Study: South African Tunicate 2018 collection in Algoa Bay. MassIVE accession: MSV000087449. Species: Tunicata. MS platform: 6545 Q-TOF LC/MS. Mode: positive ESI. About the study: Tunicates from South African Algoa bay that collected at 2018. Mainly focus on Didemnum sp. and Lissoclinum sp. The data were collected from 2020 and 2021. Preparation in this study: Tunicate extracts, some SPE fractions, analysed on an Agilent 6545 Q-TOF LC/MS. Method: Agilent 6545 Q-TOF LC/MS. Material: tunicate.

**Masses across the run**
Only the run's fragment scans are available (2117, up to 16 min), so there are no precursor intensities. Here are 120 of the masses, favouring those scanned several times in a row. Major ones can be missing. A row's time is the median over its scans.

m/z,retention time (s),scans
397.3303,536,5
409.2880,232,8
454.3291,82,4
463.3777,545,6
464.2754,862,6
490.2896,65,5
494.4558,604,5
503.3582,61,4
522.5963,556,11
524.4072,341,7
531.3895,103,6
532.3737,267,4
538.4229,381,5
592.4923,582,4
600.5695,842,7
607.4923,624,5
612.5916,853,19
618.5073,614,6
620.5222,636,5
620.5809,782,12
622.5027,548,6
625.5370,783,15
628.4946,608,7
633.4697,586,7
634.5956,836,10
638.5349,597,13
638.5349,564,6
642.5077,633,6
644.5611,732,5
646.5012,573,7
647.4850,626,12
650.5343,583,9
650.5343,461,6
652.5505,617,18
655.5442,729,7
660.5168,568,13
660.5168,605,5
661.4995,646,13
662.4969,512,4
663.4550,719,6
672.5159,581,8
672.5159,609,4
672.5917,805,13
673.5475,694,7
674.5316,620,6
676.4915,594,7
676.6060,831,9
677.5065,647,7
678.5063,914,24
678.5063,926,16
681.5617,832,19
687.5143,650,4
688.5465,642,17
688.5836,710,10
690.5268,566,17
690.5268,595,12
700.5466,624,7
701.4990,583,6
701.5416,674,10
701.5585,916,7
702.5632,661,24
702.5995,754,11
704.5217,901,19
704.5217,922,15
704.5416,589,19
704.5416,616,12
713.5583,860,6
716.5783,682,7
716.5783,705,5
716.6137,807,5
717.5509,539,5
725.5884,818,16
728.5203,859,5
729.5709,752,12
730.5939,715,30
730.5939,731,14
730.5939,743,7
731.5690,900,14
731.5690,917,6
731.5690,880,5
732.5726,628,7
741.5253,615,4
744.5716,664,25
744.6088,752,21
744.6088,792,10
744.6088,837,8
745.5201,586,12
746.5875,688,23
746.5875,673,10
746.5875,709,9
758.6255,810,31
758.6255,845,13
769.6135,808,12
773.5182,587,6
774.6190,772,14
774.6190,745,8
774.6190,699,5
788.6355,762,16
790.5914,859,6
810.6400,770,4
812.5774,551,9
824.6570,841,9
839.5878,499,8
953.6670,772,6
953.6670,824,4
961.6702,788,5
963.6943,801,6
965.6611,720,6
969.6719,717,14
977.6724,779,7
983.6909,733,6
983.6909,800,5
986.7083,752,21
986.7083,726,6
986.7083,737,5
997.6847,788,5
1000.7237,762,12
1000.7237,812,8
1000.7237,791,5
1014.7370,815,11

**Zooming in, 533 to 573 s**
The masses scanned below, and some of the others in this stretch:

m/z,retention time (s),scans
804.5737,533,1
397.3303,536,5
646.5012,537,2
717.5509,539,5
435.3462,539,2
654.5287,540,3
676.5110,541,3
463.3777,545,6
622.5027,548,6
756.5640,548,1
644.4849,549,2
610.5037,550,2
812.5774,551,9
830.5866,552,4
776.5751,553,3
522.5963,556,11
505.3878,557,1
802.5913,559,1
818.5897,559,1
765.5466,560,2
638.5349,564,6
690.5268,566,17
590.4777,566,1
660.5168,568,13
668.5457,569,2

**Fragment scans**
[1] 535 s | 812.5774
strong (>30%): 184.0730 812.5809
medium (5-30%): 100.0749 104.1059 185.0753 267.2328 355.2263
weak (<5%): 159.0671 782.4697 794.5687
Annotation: Ion C45H83NO9P+, likely [M+H]+ of C45H82NO9P; structure open. (p = 0.75). Class: Glycerophospholipids.
Peak assignments:
- 812.5809 C45H83NO9P+ precursor
- 794.5687 C45H81NO8P+
- 355.2263 C23H31O3+
- 104.1059 C5H14NO+
- 100.0749 C5H10NO+

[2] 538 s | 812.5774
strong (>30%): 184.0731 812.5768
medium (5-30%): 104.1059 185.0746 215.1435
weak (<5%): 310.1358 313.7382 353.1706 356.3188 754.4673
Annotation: Tentative composition C45H83NO9P+. (p = 0.67).
Peak assignments:
- 812.5768 C45H83NO9P+ precursor
- 353.1706 C15H30O7P+
- 104.1059 C5H14NO+

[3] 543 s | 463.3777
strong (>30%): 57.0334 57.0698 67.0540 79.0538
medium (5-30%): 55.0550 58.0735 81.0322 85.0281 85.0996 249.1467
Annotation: Tentative composition C29H51O4+. A better scan would help confirm this. (p = 0.81).
Peak assignments:
- 249.1467 C15H21O3+
- 85.0281 C4H5O2+
- 81.0322 C5H5O+
- 79.0538 C6H7+
- 67.0540 C5H7+
- 57.0698 C4H9+
- 57.0334 C3H5O+

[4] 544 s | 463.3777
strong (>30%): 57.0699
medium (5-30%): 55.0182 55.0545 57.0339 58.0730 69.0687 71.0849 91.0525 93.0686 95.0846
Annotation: Tentative composition C29H51O4+. A better scan would help confirm this. (p = 0.82).
Peak assignments:
- 95.0846 C7H11+
- 93.0686 C7H9+
- 71.0849 C5H11+
- 69.0687 C5H9+
- 57.0699 C4H9+
- 57.0339 C3H5O+
- 55.0545 C4H7+
- 55.0182 C3H3O+

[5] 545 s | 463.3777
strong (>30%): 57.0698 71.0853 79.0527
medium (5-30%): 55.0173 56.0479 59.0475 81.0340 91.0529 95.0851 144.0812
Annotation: Tentative composition C29H51O4+. (p = 0.70).
Peak assignments:
- 95.0851 C7H11+
- 91.0529 C7H7+
- 81.0340 C5H5O+
- 71.0853 C5H11+
- 57.0698 C4H9+
- 55.0173 C3H3O+

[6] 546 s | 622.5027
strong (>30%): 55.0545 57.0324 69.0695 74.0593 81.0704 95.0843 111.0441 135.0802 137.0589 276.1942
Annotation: Tentative composition C37H68NO6+. (p = 0.58).
Peak assignments:
- 276.1942 C17H26NO2+
- 137.0589 C8H9O2+
- 135.0802 C9H11O+
- 111.0441 C6H7O2+
- 95.0843 C7H11+
- 81.0704 C6H9+
- 69.0695 C5H9+
- 57.0324 C3H5O+
- 55.0545 C4H7+

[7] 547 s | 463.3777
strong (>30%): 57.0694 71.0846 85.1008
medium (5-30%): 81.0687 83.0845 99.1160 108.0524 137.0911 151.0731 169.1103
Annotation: Tentative composition C29H51O4+. (p = 0.84).
Peak assignments:
- 99.1160 C7H15+
- 85.1008 C6H13+
- 83.0845 C6H11+
- 81.0687 C6H9+
- 71.0846 C5H11+
- 57.0694 C4H9+

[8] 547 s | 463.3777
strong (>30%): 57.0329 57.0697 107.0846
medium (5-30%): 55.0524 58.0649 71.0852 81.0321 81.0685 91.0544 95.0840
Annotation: Ion formula C29H51O4+; adduct and structure open. (p = 0.93).
Peak assignments:
- 107.0846 C8H11+
- 91.0544 C7H7+
- 81.0685 C6H9+
- 81.0321 C5H5O+
- 71.0852 C5H11+
- 57.0697 C4H9+
- 57.0329 C3H5O+

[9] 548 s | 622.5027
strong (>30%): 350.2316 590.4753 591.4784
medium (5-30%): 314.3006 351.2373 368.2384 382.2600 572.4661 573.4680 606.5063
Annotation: Tentative composition C37H68NO6+. (p = 0.51).
Peak assignments:
- 590.4753 C36H64NO5+
- 572.4661 C36H62NO4+
- 350.2316 C20H32NO4+

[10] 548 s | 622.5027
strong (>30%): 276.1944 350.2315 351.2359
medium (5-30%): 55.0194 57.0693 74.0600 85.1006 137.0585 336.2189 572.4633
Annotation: Tentative composition C37H68NO6+. A better scan would help confirm this. (p = 0.77).
Peak assignments:
- 572.4633 C36H62NO4+
- 350.2315 C20H32NO4+
- 276.1944 C17H26NO2+
- 137.0585 C8H9O2+
- 85.1006 C6H13+
- 57.0693 C4H9+

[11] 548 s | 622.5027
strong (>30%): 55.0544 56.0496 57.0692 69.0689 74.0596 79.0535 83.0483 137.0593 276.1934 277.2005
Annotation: Tentative composition C37H68NO6+. A better scan would help confirm this. (p = 0.78).
Peak assignments:
- 277.2005 C14H29O5+
- 276.1934 C17H26NO2+
- 137.0593 C8H9O2+
- 83.0483 C5H7O+
- 79.0535 C6H7+
- 69.0689 C5H9+
- 57.0692 C4H9+
- 55.0544 C4H7+

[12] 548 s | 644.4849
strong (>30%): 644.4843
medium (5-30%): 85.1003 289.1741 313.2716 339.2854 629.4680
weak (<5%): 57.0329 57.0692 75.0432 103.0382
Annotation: Small ions: 103.0382 C4H7O3+, 85.1003 C6H13+, 75.0432 C3H7O2+, 57.0692 C4H9+, 57.0329 C3H5O+.

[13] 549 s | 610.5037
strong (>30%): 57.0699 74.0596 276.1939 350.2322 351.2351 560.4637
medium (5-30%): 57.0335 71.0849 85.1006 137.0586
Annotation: Tentative composition C36H68NO6+. (p = 0.62).
Peak assignments:
- 560.4637 C35H62NO4+
- 276.1939 C17H26NO2+
- 137.0586 C8H9O2+
- 85.1006 C6H13+
- 74.0596 C3H8NO+
- 71.0849 C5H11+
- 57.0699 C4H9+
- 57.0335 C3H5O+

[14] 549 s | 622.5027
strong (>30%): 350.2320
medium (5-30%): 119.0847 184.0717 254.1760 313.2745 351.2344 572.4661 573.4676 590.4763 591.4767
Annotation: Tentative composition C37H68NO6+. A better scan would help confirm this. (p = 0.75).
Peak assignments:
- 590.4763 C36H64NO5+
- 572.4661 C36H62NO4+
- 350.2320 C20H32NO4+
- 313.2745 C22H35N+•
- 119.0847 C9H11+

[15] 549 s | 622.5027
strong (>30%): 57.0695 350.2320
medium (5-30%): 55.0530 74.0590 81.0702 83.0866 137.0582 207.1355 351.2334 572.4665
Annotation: Tentative composition C37H68NO6+. A better scan would help confirm this. (p = 0.74).
Peak assignments:
- 572.4665 C36H62NO4+
- 350.2320 C20H32NO4+
- 137.0582 C8H9O2+
- 81.0702 C6H9+
- 57.0695 C4H9+
- 55.0530 C4H7+

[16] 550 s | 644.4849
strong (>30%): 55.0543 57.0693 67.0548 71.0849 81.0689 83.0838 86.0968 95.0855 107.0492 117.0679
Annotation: Tentative composition C37H67NNaO6+. This ion alone may not settle the call. (p = 0.52).
Peak assignments:
- 107.0492 C7H7O+
- 95.0855 C7H11+
- 86.0968 C5H12N+
- 81.0689 C6H9+
- 71.0849 C5H11+
- 67.0548 C5H7+
- 57.0693 C4H9+
- 55.0543 C4H7+

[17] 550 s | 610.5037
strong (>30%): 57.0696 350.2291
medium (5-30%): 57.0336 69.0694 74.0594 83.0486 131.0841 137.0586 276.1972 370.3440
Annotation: Small ions: 131.0841 C10H11+, 74.0594 C3H8NO+, 69.0694 C5H9+, 57.0696 C4H9+, 57.0336 C3H5O+.

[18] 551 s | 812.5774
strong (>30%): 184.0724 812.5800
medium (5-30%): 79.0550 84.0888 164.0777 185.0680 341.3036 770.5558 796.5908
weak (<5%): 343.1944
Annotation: Tentative composition C45H83NO9P+.
Peak assignments:
- 812.5800 C45H83NO9P+ precursor
- 341.3036 C21H41O3+

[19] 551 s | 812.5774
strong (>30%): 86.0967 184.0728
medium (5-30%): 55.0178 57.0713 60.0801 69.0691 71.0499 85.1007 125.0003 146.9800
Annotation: Tentative composition C45H83NO9P+.
Peak assignments:
- 86.0967 C5H12N+
- 85.1007 C6H13+
- 69.0691 C5H9+
- 60.0801 C3H10N+
- 55.0178 C3H3O+

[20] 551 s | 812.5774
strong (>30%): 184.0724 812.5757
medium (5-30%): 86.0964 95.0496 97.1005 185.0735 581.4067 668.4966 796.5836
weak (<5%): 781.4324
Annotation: Tentative composition C45H83NO9P+. (p = 0.59).
Peak assignments:
- 812.5757 C45H83NO9P+ precursor
- 668.4966 C38H71NO6P+
- 97.1005 C7H13+
- 95.0496 C6H7O+
- 86.0964 C5H12N+

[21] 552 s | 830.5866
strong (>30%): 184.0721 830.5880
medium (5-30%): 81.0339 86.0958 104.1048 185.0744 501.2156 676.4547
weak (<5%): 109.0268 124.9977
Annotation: Small ions: 86.0958 C5H12N+, 81.0339 C5H5O+.

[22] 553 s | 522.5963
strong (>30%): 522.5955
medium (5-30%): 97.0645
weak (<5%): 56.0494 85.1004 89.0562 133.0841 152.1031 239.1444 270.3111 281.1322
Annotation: Small ions: 97.0645 C6H9O+, 85.1004 C6H13+, 56.0494 C3H6N+.

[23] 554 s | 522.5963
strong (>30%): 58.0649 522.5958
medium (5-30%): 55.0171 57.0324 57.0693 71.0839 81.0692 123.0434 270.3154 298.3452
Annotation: Ion formula C36H76N+; adduct and structure open.

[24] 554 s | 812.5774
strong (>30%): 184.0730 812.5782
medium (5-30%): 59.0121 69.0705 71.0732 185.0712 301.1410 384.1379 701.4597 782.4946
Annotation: Tentative composition C45H83NO9P+. A better scan would help confirm this. (p = 0.74).
Peak assignments:
- 812.5782 C45H83NO9P+ precursor
- 69.0705 C5H9+
- 59.0121 C2H3O2+

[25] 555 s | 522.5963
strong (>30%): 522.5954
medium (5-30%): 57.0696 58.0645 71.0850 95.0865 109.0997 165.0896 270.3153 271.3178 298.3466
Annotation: Tentative composition C36H76N+.

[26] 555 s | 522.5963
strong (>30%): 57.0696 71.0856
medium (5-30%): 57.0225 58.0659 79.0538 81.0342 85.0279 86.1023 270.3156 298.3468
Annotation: [M+H]+ of C36H75N; a weak lead is N,N-Didodecyl-1-dodecanamine, CCCCCCCCCCCCN(CCCCCCCCCCCC)CCCCCCCCCCCC or something close to it. (p = 0.57). Class: Organonitrogen compounds.
Peak assignments:
- 298.3468 C20H44N+
- 270.3156 C18H40N+
- 71.0856 C5H11+
- 57.0696 C4H9+

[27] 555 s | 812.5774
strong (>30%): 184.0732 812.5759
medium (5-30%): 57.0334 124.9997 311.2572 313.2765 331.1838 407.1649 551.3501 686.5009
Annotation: Ion C45H83NO9P+, likely [M+H]+ of C45H82NO9P; structure open. (p = 0.75).
Peak assignments:
- 812.5759 C45H83NO9P+ precursor
- 551.3501 C31H52O6P+
- 311.2572 C19H35O3+
- 124.9997 C2H6O4P+
- 57.0334 C3H5O+

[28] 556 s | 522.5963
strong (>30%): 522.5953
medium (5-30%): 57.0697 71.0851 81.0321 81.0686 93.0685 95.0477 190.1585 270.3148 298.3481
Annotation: [M+H]+ of C36H75N; a weak lead is N,N-Didodecyl-1-dodecanamine, CCCCCCCCCCCCN(CCCCCCCCCCCC)CCCCCCCCCCCC or something close to it.

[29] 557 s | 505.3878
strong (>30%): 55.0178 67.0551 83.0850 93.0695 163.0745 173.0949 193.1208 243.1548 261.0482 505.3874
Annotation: Small ions: 93.0695 C7H9+, 83.0850 C6H11+, 55.0178 C3H3O+.

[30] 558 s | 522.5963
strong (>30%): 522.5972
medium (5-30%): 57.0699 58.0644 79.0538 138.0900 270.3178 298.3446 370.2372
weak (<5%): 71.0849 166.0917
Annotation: Tentative composition C36H76N+.

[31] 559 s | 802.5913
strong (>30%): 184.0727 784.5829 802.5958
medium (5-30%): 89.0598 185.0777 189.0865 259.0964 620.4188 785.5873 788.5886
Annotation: Small ions: 89.0598 C4H9O2+.

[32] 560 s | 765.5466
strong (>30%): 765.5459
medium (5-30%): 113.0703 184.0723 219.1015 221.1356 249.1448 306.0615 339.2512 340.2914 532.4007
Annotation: Small ions: 113.0703 C5H9N2O+.

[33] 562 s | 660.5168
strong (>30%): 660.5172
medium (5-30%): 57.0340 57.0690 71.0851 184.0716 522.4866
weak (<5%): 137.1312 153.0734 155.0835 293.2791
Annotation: Small ions: 137.1312 C10H17+, 71.0851 C5H11+, 57.0690 C4H9+, 57.0340 C3H5O+.

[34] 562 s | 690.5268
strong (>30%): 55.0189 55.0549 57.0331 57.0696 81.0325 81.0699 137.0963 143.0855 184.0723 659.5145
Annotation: Small ions: 143.0855 C11H11+, 137.0963 C9H13O+, 81.0699 C6H9+, 57.0696 C4H9+, 57.0331 C3H5O+.

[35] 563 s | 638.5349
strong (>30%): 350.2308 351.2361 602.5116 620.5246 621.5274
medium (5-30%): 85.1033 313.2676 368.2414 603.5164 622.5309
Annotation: Ion C38H72NO6+, likely [M+H]+ of C38H71NO6; structure open. (p = 0.84).
Peak assignments:
- 621.5274 C38H71NO5+•
- 620.5246 C38H70NO5+
- 603.5164 C38H69NO4+•
- 602.5116 C38H68NO4+
- 368.2414 C20H34NO5+
- 350.2308 C20H32NO4+

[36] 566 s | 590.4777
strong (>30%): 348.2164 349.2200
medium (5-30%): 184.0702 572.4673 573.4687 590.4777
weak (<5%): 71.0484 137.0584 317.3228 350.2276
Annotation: Tentative composition C36H64NO5+. (p = 0.61).
Peak assignments:
- 590.4777 C36H64NO5+ precursor
- 572.4673 C36H62NO4+
- 348.2164 C20H30NO4+
- 137.0584 C8H9O2+
- 71.0484 C4H7O+

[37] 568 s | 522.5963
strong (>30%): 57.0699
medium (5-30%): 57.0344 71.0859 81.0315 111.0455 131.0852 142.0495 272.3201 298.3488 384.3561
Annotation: Ion formula C36H76N+; adduct and structure open. (p = 0.95).
Peak assignments:
- 71.0859 C5H11+
- 57.0699 C4H9+

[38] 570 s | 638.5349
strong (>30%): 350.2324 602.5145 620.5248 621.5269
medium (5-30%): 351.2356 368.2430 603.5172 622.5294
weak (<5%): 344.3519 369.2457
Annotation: Ion C38H72NO6+, likely [M+H]+ of C38H71NO6; structure open. (p = 0.86).
Peak assignments:
- 621.5269 C38H71NO5+•
- 620.5248 C38H70NO5+
- 603.5172 C38H69NO4+•
- 602.5145 C38H68NO4+
- 368.2430 C20H34NO5+
- 350.2324 C20H32NO4+
- 344.3519 C21H46NO2+

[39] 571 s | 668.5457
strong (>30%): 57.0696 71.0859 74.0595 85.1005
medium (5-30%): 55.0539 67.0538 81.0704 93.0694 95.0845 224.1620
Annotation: Tentative composition C39H74NO7+. (p = 0.84).
Peak assignments:
- 95.0845 C7H11+
- 93.0694 C7H9+
- 85.1005 C6H13+
- 81.0704 C6H9+
- 71.0859 C5H11+
- 67.0538 C5H7+
- 57.0696 C4H9+
- 55.0539 C4H7+

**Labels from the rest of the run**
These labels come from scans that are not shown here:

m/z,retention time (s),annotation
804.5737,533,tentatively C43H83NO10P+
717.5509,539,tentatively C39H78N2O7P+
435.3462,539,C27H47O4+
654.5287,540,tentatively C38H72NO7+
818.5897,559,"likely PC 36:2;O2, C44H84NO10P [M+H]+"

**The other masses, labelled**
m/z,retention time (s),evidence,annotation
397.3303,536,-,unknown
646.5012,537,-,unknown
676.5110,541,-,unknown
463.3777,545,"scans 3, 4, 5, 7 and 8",tentatively C29H51O4+
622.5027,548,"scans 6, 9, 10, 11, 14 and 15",tentatively C37H68NO6+
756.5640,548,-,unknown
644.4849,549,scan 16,tentatively C37H67NNaO6+
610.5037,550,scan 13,tentatively C36H68NO6+
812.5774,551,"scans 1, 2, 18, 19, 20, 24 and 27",probably C45H82NO9P [M+H]+
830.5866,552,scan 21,unknown
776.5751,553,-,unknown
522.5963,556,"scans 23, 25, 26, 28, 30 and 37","tentatively N,N-Didodecyl-1-dodecanamine or an isomer, C36H75N [M+H]+, usually a lab contaminant"
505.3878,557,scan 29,unknown
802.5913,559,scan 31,unknown
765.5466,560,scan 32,unknown
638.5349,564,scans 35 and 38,probably C38H71NO6 [M+H]+
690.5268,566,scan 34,unknown
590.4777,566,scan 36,tentatively C36H64NO5+
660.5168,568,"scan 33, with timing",probably [M+Na]+ of the molecule that gives 638.5349 (C38H71NO6)
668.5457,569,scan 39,tentatively C39H74NO7+

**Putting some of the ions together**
- At 564 s, 2 masses probably come from one molecule, C38H71NO6: 638.5349 [M+H]+ and 660.5168 [M+Na]+.